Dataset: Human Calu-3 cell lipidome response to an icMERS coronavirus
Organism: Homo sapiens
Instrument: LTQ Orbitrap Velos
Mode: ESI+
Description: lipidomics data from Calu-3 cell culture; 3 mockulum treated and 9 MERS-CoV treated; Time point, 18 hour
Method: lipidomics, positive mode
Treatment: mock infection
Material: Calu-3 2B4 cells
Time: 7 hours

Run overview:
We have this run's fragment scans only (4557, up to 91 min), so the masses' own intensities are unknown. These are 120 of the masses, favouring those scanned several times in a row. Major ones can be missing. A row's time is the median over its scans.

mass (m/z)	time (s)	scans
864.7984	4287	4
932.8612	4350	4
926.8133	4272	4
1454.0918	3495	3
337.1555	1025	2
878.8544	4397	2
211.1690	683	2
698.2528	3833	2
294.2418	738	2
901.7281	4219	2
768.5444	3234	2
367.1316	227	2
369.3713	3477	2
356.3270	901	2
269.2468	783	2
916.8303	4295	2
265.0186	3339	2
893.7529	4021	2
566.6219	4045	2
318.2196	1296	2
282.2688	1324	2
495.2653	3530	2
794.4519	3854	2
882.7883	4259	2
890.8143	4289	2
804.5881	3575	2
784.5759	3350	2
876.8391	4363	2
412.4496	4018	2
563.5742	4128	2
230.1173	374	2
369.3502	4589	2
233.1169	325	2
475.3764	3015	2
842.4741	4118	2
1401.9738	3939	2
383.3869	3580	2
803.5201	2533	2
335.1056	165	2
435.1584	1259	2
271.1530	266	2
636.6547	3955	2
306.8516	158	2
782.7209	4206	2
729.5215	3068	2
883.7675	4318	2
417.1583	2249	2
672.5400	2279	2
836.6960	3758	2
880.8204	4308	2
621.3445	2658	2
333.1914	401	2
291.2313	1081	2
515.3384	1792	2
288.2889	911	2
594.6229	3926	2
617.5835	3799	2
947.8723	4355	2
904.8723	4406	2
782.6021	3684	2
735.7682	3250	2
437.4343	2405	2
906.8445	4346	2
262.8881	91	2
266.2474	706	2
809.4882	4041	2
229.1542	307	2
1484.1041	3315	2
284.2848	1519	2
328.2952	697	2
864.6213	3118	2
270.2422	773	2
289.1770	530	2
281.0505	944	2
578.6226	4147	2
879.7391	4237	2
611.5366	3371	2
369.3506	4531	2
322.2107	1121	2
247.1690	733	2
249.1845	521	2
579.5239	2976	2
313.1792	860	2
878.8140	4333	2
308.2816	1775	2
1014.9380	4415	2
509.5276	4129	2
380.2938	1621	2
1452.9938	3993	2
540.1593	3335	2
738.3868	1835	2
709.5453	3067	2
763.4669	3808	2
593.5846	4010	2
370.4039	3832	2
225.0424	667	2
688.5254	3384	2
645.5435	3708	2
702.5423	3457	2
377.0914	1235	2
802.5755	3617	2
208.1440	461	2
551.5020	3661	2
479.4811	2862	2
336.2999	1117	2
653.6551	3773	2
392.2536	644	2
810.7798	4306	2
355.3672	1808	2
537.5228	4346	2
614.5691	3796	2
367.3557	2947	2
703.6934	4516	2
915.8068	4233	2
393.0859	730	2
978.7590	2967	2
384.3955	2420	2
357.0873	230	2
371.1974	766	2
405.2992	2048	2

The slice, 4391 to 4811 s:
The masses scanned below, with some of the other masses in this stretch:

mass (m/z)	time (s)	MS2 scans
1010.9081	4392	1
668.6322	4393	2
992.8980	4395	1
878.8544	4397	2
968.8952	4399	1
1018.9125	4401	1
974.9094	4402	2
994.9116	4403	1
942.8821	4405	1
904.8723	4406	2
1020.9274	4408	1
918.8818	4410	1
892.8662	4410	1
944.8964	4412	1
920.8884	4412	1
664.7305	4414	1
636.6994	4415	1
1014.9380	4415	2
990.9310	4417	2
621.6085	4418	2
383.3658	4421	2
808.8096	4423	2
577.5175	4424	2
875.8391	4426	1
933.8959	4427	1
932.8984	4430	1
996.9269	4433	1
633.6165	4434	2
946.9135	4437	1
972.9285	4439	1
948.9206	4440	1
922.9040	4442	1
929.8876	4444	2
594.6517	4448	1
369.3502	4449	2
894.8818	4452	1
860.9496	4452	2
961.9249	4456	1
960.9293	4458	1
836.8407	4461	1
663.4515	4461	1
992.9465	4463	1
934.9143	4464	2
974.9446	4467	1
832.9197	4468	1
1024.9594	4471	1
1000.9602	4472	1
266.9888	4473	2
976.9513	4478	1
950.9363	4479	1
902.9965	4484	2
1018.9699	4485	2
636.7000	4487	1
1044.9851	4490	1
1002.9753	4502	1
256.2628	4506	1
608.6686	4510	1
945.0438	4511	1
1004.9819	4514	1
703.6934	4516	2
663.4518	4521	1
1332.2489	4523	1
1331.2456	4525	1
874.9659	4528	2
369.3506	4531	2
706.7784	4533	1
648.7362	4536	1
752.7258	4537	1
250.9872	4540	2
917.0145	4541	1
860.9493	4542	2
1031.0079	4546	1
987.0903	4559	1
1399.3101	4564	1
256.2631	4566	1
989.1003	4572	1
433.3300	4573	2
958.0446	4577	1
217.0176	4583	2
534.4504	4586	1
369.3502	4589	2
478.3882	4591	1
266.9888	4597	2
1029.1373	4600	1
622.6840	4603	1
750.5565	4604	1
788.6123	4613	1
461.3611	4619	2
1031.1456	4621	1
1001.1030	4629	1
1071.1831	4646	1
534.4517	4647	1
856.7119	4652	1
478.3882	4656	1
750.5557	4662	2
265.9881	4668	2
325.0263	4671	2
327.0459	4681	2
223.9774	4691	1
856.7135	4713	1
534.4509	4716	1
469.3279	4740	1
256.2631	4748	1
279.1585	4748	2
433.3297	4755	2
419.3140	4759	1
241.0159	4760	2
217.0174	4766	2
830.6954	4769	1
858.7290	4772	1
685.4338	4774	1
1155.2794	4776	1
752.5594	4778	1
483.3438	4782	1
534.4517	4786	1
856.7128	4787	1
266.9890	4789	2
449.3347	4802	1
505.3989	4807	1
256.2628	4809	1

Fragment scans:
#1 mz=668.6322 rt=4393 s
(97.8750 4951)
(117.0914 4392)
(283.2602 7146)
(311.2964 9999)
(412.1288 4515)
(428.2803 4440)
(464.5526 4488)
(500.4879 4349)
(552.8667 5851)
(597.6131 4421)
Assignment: Best ion formula, uncertain: C45H82NO2+.

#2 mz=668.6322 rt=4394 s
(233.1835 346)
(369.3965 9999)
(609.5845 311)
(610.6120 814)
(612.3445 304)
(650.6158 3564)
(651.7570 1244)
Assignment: Best ion formula, uncertain: C45H82NO2+. (p = 0.73)

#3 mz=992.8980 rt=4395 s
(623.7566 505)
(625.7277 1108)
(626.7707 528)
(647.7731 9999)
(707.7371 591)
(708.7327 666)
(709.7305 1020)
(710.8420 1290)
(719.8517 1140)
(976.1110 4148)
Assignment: Best ion formula, uncertain: C65H118NO5+. A better scan would help confirm this.

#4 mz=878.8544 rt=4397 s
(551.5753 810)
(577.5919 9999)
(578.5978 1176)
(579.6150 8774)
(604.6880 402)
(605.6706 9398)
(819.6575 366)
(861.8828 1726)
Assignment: Best ion formula, uncertain: C56H112NO5+. A better scan would help confirm this.

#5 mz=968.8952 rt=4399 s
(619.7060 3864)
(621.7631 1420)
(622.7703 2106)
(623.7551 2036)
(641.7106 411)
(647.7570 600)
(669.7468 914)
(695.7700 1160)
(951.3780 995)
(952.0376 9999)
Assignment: Best ion formula, uncertain: C63H118NO5+. A better scan would help confirm this.

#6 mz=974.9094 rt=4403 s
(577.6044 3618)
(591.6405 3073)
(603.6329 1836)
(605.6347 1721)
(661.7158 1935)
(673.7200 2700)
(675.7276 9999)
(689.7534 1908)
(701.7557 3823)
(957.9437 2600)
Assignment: Best ion formula, uncertain: C62H120NO6+.

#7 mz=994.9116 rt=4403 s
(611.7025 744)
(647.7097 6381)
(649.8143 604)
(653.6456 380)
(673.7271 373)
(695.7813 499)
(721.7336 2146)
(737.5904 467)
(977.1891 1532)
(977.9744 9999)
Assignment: Best ion formula, uncertain: C65H120NO5+. Another ion of the same compound would help confirm this.

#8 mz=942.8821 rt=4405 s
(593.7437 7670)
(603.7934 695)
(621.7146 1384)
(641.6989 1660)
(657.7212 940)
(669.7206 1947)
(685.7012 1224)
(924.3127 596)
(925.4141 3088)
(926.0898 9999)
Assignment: Best ion formula, uncertain: C61H116NO5+. A better scan would help confirm this.

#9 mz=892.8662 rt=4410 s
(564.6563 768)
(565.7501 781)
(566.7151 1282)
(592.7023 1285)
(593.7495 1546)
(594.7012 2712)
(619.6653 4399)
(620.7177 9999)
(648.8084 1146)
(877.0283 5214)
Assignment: Best ion formula, uncertain: C57H114NO5+. A better scan would help confirm this.

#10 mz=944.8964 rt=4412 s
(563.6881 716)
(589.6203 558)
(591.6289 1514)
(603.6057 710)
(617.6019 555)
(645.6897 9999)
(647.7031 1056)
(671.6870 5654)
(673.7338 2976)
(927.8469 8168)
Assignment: Best ion formula, uncertain: C61H118NO5+. A better scan would help confirm this.

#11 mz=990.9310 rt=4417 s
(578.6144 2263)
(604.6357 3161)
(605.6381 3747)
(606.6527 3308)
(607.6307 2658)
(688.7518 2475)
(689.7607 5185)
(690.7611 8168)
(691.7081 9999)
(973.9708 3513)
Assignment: Best ion formula, uncertain: C63H122NO6+. What was isolated is the M+2 isotope of that ion.

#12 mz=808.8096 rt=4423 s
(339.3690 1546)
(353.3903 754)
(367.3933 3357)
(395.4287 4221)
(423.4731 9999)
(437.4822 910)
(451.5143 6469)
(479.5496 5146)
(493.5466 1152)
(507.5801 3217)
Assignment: Best ion formula, uncertain: C52H106NO4+. A better scan would help confirm this. Much of the strong signal is not assigned to this ion.

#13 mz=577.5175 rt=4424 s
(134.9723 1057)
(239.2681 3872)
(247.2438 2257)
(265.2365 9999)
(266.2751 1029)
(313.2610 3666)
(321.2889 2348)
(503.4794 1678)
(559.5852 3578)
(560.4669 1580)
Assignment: Best ion formula, uncertain: C37H69O4+.

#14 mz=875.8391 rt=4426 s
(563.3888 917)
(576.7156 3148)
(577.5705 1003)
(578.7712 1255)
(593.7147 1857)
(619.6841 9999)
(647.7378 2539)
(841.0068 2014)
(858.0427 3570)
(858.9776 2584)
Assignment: Best ion formula, uncertain: C57H111O5+. A better scan would help confirm this.

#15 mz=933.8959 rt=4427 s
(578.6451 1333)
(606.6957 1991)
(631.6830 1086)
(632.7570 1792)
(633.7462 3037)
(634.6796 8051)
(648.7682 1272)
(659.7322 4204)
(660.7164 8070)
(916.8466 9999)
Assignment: Best ion formula, uncertain: C59H117N2O5+. A better scan would help confirm this.

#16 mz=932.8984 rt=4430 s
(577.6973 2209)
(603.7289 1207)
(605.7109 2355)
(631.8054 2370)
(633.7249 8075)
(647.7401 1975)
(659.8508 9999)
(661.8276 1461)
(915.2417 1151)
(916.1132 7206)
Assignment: Best ion formula, uncertain: C60H118NO5+.

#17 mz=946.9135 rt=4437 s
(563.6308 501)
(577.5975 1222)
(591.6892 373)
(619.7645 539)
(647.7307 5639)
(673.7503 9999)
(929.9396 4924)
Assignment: Best ion formula, uncertain: C61H120NO5+. A better scan would help confirm this.

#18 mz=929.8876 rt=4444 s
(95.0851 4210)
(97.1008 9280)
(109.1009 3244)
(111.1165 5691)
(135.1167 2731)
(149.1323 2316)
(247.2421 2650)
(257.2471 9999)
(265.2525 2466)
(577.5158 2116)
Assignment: Ion C61H117O5+, likely [M+H]+ of C61H116O5; structure open. (p = 0.81).
Peak assignments:
- 95.0851 C7H11+
- 97.1008 C7H13+
- 109.1009 C8H13+
- 111.1165 C8H15+
- 135.1167 C10H15+
- 149.1323 C11H17+
- 247.2421 C18H31+
- 257.2471 C16H33O2+
- 265.2525 C18H33O+

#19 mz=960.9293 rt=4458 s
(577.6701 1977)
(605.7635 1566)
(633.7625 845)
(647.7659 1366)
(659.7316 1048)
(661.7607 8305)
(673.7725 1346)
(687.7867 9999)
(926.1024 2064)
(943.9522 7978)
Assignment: Best ion formula, uncertain: C62H122NO5+. A better scan would help confirm this.

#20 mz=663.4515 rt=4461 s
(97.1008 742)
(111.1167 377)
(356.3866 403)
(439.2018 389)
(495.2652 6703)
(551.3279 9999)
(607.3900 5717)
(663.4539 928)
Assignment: [M+H]+ of C42H63O4P; best candidate, uncertain: Tris(2,4-di-tert-butylphenyl)phosphate, CC(C)(C)c1ccc(OP(=O)(Oc2ccc(C(C)(C)C)cc2C(C)(C)C)Oc2ccc(C(C)(C)C)cc2C(C)(C)C)c(C(C)(C)C)c1. (p = 0.53). Class: Organic phosphoric acids and derivatives.
Structure candidates for C42H63O4P [M+H]+, most likely first:
- Tris(2,4-di-tert-butylphenyl)phosphate, CC(C)(C)c1ccc(OP(=O)(Oc2ccc(C(C)(C)C)cc2C(C)(C)C)Oc2ccc(C(C)(C)C)cc2C(C)(C)C)c(C(C)(C)C)c1 (0.53)
- tris(3,5-ditert-butylphenyl) phosphate, CC(C)(C)c1cc(OP(=O)(Oc2cc(C(C)(C)C)cc(C(C)(C)C)c2)Oc2cc(C(C)(C)C)cc(C(C)(C)C)c2)cc(C(C)(C)C)c1 (0.04)
- other (0.43)
Peak assignments:
- 97.1008 C7H13+
- 495.2652 C30H40O4P+ (loss of C12H24)
- 551.3279 C34H48O4P+ (loss of C8H16)
- 607.3900 C38H56O4P+ (loss of C4H8)
- 663.4539 C42H64O4P+ (precursor)

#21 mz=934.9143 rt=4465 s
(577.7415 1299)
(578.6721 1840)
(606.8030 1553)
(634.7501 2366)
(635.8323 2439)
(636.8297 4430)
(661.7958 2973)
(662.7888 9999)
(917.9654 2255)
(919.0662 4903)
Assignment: Best ion formula, uncertain: C60H120NO5+. A better scan would help confirm this.

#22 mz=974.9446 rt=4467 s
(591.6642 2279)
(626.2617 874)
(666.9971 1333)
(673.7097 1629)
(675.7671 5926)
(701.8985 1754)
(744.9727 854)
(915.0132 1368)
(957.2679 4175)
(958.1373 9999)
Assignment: Best ion formula, uncertain: C63H124NO5+. A better scan would help confirm this.

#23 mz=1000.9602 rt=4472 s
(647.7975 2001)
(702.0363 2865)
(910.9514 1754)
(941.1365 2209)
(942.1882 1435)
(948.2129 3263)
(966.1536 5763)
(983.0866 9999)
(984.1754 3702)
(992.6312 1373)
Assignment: Best ion formula, uncertain: C65H126NO5+. A better scan would help confirm this.

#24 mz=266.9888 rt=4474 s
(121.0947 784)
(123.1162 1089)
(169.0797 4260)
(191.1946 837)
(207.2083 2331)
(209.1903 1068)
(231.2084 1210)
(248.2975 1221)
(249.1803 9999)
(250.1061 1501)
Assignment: Reads as inorganic or metal-containing ion. A better scan would help confirm this. (p = 0.78)

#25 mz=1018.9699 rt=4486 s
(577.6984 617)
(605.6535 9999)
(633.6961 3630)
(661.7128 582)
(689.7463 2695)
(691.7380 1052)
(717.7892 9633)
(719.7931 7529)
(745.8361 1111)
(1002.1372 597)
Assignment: Best ion formula, uncertain: C65H128NO6+.

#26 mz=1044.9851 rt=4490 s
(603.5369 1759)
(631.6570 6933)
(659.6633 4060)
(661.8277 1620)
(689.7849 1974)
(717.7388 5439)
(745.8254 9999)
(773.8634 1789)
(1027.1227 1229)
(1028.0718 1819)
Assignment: Best ion formula, uncertain: C67H130NO6+.

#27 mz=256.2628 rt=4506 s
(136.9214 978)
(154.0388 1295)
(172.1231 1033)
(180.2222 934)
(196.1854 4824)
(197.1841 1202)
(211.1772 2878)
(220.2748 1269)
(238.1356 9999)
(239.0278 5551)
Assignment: Best ion formula, uncertain: C16H34NO+. Much of the strong signal is not assigned to this ion.

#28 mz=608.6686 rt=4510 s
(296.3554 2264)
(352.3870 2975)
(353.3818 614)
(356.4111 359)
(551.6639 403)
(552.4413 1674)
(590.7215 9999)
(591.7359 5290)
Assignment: Composition C41H86NO+; not identified further. A better scan would help confirm this.

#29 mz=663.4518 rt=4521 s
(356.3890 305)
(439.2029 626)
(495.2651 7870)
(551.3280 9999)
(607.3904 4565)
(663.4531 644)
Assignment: [M+H]+ of C42H63O4P; best candidate, uncertain: Tris(2,4-di-tert-butylphenyl)phosphate, CC(C)(C)c1ccc(OP(=O)(Oc2ccc(C(C)(C)C)cc2C(C)(C)C)Oc2ccc(C(C)(C)C)cc2C(C)(C)C)c(C(C)(C)C)c1. (p = 0.54). Class: Organic phosphoric acids and derivatives.
Structure candidates for C42H63O4P [M+H]+, most likely first:
- Tris(2,4-di-tert-butylphenyl)phosphate, CC(C)(C)c1ccc(OP(=O)(Oc2ccc(C(C)(C)C)cc2C(C)(C)C)Oc2ccc(C(C)(C)C)cc2C(C)(C)C)c(C(C)(C)C)c1 (0.54)
- tris(3,5-ditert-butylphenyl) phosphate, CC(C)(C)c1cc(OP(=O)(Oc2cc(C(C)(C)C)cc(C(C)(C)C)c2)Oc2cc(C(C)(C)C)cc(C(C)(C)C)c2)cc(C(C)(C)C)c1 (0.04)
- other (0.42)
Peak assignments:
- 439.2029 C26H32O4P+
- 495.2651 C30H40O4P+ (loss of C12H24)
- 551.3280 C34H48O4P+ (loss of C8H16)
- 607.3904 C38H56O4P+ (loss of C4H8)
- 663.4531 C42H64O4P+ (precursor)

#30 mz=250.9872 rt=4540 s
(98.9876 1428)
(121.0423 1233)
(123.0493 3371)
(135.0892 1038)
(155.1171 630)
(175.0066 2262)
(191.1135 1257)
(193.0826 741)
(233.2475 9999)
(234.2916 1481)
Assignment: Reads as inorganic or metal-containing ion. A better scan would help confirm this. (p = 0.78)

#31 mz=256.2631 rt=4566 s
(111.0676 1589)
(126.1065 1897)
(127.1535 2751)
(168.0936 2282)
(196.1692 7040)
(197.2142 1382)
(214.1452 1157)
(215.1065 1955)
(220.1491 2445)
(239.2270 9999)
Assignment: Best ion formula, uncertain: C16H34NO+. A better scan would help confirm this. Much of the strong signal is not assigned to this ion.

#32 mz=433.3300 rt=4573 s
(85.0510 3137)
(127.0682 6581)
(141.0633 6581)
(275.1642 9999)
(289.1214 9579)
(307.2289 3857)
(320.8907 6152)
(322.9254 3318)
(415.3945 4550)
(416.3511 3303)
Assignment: Best ion formula, uncertain: C27H45O4+. Much of the strong signal is not assigned to this ion.

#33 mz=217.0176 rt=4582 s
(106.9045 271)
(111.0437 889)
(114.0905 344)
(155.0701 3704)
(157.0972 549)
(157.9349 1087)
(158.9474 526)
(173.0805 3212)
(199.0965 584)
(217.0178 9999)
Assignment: By mass alone: 111.0437 C6H7O2+. No confident formula. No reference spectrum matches.

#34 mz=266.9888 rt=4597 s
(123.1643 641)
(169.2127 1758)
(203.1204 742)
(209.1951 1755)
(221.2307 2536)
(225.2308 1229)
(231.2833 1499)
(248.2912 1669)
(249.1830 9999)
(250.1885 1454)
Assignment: Reads as inorganic or metal-containing ion. A better scan would help confirm this. (p = 0.78)

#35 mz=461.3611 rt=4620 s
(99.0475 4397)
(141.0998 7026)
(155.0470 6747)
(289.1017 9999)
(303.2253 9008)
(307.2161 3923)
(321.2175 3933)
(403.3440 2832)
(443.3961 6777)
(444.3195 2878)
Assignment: Best ion formula, uncertain: C29H49O4+. A better scan would help confirm this. Much of the strong signal is not assigned to this ion.

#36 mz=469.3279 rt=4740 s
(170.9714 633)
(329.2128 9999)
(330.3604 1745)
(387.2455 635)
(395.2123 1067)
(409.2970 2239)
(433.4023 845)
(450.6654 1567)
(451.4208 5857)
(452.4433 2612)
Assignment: Best ion formula, uncertain: C28H46NaO4+. Another ion of the same compound would help confirm this.

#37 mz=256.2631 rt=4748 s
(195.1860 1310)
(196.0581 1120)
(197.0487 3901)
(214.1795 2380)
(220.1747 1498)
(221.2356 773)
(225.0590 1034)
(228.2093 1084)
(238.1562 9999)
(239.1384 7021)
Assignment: Best ion formula, uncertain: C16H34NO+. A better scan would help confirm this. Much of the strong signal is not assigned to this ion.

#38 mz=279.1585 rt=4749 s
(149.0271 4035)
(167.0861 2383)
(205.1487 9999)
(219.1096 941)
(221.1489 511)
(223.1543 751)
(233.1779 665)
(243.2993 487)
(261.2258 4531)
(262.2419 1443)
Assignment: Best ion formula, uncertain: C16H23O4+. Much of the strong signal is not assigned to this ion.

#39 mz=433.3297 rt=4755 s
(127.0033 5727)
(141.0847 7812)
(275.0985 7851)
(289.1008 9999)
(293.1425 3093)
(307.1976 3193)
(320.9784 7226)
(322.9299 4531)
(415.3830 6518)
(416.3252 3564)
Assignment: Best ion formula, uncertain: C27H45O4+. Much of the strong signal is not assigned to this ion.

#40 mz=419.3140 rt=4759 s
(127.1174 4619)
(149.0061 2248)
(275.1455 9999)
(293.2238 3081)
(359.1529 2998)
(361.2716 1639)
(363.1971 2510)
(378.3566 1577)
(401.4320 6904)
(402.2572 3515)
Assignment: Composition C26H43O4+; not identified further. A better scan would help confirm this. Much of the strong signal is not assigned to this ion.

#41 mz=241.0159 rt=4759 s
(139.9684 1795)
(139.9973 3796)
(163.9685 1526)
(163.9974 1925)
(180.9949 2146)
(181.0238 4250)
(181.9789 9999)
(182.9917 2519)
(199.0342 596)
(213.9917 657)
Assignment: Reads as calcium adduct ion (CaC4H13N2O5S+). (p = 0.69)

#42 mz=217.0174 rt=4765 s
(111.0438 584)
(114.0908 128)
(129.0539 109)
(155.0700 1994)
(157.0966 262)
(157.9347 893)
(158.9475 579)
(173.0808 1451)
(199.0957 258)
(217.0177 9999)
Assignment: By mass alone: 111.0438 C6H7O2+. No confident formula. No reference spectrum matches.

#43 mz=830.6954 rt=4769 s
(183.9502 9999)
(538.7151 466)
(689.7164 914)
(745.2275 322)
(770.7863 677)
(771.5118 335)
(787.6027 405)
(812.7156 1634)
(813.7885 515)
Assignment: Best ion formula, uncertain: C48H97NO7P+. A better scan would help confirm this. Much of the strong signal is not assigned to this ion.

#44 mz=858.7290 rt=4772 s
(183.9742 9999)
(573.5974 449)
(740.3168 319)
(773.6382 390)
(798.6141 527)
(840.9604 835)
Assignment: Best ion formula, uncertain: C50H101NO7P+. Another ion of the same compound would help confirm this. Much of the strong signal is not assigned to this ion.

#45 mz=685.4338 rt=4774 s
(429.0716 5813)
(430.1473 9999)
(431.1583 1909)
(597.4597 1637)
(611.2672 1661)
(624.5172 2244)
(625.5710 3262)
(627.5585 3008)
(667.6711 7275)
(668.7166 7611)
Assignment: Composition C42H63NaO4P+; not identified further. Another ion of the same compound would help confirm this.

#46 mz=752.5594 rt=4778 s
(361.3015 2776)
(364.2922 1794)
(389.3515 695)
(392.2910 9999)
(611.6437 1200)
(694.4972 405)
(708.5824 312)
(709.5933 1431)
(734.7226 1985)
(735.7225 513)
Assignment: Best ion formula, uncertain: C43H79NO7P+. A better scan would help confirm this. (p = 0.76).
Peak assignments:
- 392.2910 C20H43NO4P+

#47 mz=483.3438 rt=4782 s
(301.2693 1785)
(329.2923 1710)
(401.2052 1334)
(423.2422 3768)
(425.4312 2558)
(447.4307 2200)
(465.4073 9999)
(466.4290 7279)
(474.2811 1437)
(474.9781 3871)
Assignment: Composition C29H48NaO4+; not identified further. A better scan would help confirm this.

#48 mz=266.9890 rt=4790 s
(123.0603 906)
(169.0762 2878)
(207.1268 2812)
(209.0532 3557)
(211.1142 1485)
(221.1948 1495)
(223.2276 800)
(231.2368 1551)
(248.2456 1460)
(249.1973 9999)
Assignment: Reads as inorganic or metal-containing ion. A better scan would help confirm this. (p = 0.78)

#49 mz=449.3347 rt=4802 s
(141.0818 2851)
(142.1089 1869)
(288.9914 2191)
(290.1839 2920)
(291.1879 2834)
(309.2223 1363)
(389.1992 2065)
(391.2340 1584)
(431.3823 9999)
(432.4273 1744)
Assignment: By mass alone: 142.1089 C5H12N5+. No confident formula. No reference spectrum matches.

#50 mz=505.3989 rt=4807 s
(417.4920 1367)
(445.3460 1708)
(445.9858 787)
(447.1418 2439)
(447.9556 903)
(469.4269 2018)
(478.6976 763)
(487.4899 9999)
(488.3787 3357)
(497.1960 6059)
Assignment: Best ion formula, uncertain: C30H53N2O4+. A better scan would help confirm this. Much of the strong signal is not assigned to this ion.

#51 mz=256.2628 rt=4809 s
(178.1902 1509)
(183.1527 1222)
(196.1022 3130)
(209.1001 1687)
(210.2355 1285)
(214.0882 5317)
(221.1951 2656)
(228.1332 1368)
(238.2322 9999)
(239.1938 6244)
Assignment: Best ion formula, uncertain: C16H34NO+. Much of the strong signal is not assigned to this ion.

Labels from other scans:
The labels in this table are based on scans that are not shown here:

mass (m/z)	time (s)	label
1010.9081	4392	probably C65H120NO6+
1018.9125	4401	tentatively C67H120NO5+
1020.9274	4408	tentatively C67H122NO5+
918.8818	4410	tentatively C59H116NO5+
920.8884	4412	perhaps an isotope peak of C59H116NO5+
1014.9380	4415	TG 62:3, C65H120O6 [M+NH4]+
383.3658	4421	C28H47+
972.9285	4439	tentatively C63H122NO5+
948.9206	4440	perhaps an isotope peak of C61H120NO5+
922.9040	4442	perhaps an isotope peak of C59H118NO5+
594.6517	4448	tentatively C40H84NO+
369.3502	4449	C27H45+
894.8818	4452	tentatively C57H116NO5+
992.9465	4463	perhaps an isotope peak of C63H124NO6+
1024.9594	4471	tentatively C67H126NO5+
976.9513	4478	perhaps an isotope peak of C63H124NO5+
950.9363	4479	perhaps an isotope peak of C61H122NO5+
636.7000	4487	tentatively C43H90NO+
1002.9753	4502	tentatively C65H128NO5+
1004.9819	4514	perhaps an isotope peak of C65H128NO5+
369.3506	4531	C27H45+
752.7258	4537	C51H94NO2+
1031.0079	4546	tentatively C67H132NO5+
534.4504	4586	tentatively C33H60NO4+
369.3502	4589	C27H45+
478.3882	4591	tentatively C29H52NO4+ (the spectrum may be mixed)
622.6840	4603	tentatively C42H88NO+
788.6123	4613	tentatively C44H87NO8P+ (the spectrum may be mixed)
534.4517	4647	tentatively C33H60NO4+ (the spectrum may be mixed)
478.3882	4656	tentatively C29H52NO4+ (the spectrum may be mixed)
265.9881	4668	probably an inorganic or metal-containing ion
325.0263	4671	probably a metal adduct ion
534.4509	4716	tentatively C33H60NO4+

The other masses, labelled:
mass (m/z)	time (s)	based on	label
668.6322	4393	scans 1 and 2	tentatively C45H82NO2+
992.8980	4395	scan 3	tentatively C65H118NO5+
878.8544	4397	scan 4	tentatively C56H112NO5+
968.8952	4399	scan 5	tentatively C63H118NO5+
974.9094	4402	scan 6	tentatively C62H120NO6+
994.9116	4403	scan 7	tentatively C65H120NO5+
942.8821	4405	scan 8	tentatively C61H116NO5+
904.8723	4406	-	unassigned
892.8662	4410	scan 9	tentatively C57H114NO5+
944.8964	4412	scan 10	tentatively C61H118NO5+
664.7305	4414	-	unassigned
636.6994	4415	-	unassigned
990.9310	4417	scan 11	perhaps an isotope peak of C63H122NO6+
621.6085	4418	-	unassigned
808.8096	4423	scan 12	tentatively C52H106NO4+ (the spectrum may be mixed)
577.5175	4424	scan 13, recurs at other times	tentatively C37H69O4+ (perhaps background, or a peak's tail)
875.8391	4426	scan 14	tentatively C57H111O5+
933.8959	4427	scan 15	tentatively C59H117N2O5+
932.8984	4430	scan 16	tentatively C60H118NO5+
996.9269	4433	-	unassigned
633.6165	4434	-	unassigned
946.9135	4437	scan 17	tentatively C61H120NO5+
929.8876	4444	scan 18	probably C61H116O5 [M+H]+
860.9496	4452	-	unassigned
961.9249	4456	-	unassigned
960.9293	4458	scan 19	tentatively C62H122NO5+
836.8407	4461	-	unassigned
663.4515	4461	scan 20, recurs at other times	tentatively Tris(2,4-di-tert-butylphenyl)phosphate, C42H63O4P [M+H]+, usually a lab contaminant (perhaps background, or a peak's tail)
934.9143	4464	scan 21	tentatively C60H120NO5+
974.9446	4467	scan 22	tentatively C63H124NO5+
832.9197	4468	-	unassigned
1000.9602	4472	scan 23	tentatively C65H126NO5+
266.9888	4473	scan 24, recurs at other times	probably an inorganic or metal-containing ion (perhaps background, or a peak's tail)
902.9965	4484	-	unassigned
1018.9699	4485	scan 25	tentatively C65H128NO6+
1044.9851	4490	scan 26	tentatively C67H130NO6+
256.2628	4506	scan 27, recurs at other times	tentatively C16H34NO+ (the spectrum may be mixed) (perhaps background, or a peak's tail)
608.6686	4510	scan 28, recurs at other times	probably C41H86NO+ (perhaps background, or a peak's tail)
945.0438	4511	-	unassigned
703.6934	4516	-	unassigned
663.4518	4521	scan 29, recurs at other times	tentatively Tris(2,4-di-tert-butylphenyl)phosphate, C42H63O4P [M+H]+, usually a lab contaminant (perhaps background, or a peak's tail)
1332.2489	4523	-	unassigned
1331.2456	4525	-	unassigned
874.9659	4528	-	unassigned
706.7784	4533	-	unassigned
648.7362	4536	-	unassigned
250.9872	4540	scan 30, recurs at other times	probably an inorganic or metal-containing ion (perhaps background, or a peak's tail)
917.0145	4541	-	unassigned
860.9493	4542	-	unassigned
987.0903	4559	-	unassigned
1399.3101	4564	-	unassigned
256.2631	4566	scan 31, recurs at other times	tentatively C16H34NO+ (the spectrum may be mixed) (perhaps background, or a peak's tail)
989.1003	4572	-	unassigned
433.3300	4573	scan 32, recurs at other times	tentatively C27H45O4+ (the spectrum may be mixed) (perhaps background, or a peak's tail)
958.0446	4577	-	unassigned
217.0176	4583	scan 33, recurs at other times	unassigned (perhaps background, or a peak's tail)
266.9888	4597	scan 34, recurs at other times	probably an inorganic or metal-containing ion (perhaps background, or a peak's tail)
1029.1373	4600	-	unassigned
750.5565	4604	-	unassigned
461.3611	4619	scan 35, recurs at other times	tentatively C29H49O4+ (the spectrum may be mixed) (perhaps background, or a peak's tail)
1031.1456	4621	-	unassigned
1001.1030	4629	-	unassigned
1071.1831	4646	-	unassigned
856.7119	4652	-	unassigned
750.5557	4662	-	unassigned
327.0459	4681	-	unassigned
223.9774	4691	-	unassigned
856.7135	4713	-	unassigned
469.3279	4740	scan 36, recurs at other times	tentatively C28H46NaO4+ (perhaps background, or a peak's tail)
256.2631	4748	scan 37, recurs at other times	tentatively C16H34NO+ (the spectrum may be mixed) (perhaps background, or a peak's tail)
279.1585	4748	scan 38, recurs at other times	tentatively C16H23O4+ (the spectrum may be mixed) (perhaps background, or a peak's tail)
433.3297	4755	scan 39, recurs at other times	tentatively C27H45O4+ (the spectrum may be mixed) (perhaps background, or a peak's tail)
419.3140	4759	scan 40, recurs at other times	probably C26H43O4+ (the spectrum may be mixed) (perhaps background, or a peak's tail)
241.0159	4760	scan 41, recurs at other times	probably a calcium adduct ion (perhaps background, or a peak's tail)
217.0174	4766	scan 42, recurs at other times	unassigned (perhaps background, or a peak's tail)
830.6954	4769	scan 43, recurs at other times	tentatively C48H97NO7P+ (the spectrum may be mixed) (perhaps background, or a peak's tail)
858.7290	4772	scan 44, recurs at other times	tentatively C50H101NO7P+ (the spectrum may be mixed) (perhaps background, or a peak's tail)
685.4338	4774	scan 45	probably C42H63NaO4P+
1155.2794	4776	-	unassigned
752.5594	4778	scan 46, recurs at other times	tentatively C43H79NO7P+ (perhaps background, or a peak's tail)
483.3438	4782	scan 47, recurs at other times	probably C29H48NaO4+ (perhaps background, or a peak's tail)
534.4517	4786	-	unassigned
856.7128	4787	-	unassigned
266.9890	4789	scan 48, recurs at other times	probably an inorganic or metal-containing ion (perhaps background, or a peak's tail)
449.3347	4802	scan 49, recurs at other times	unassigned (perhaps background, or a peak's tail)
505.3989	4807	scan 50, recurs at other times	tentatively C30H53N2O4+ (the spectrum may be mixed) (perhaps background, or a peak's tail)
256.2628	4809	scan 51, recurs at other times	tentatively C16H34NO+ (the spectrum may be mixed) (perhaps background, or a peak's tail)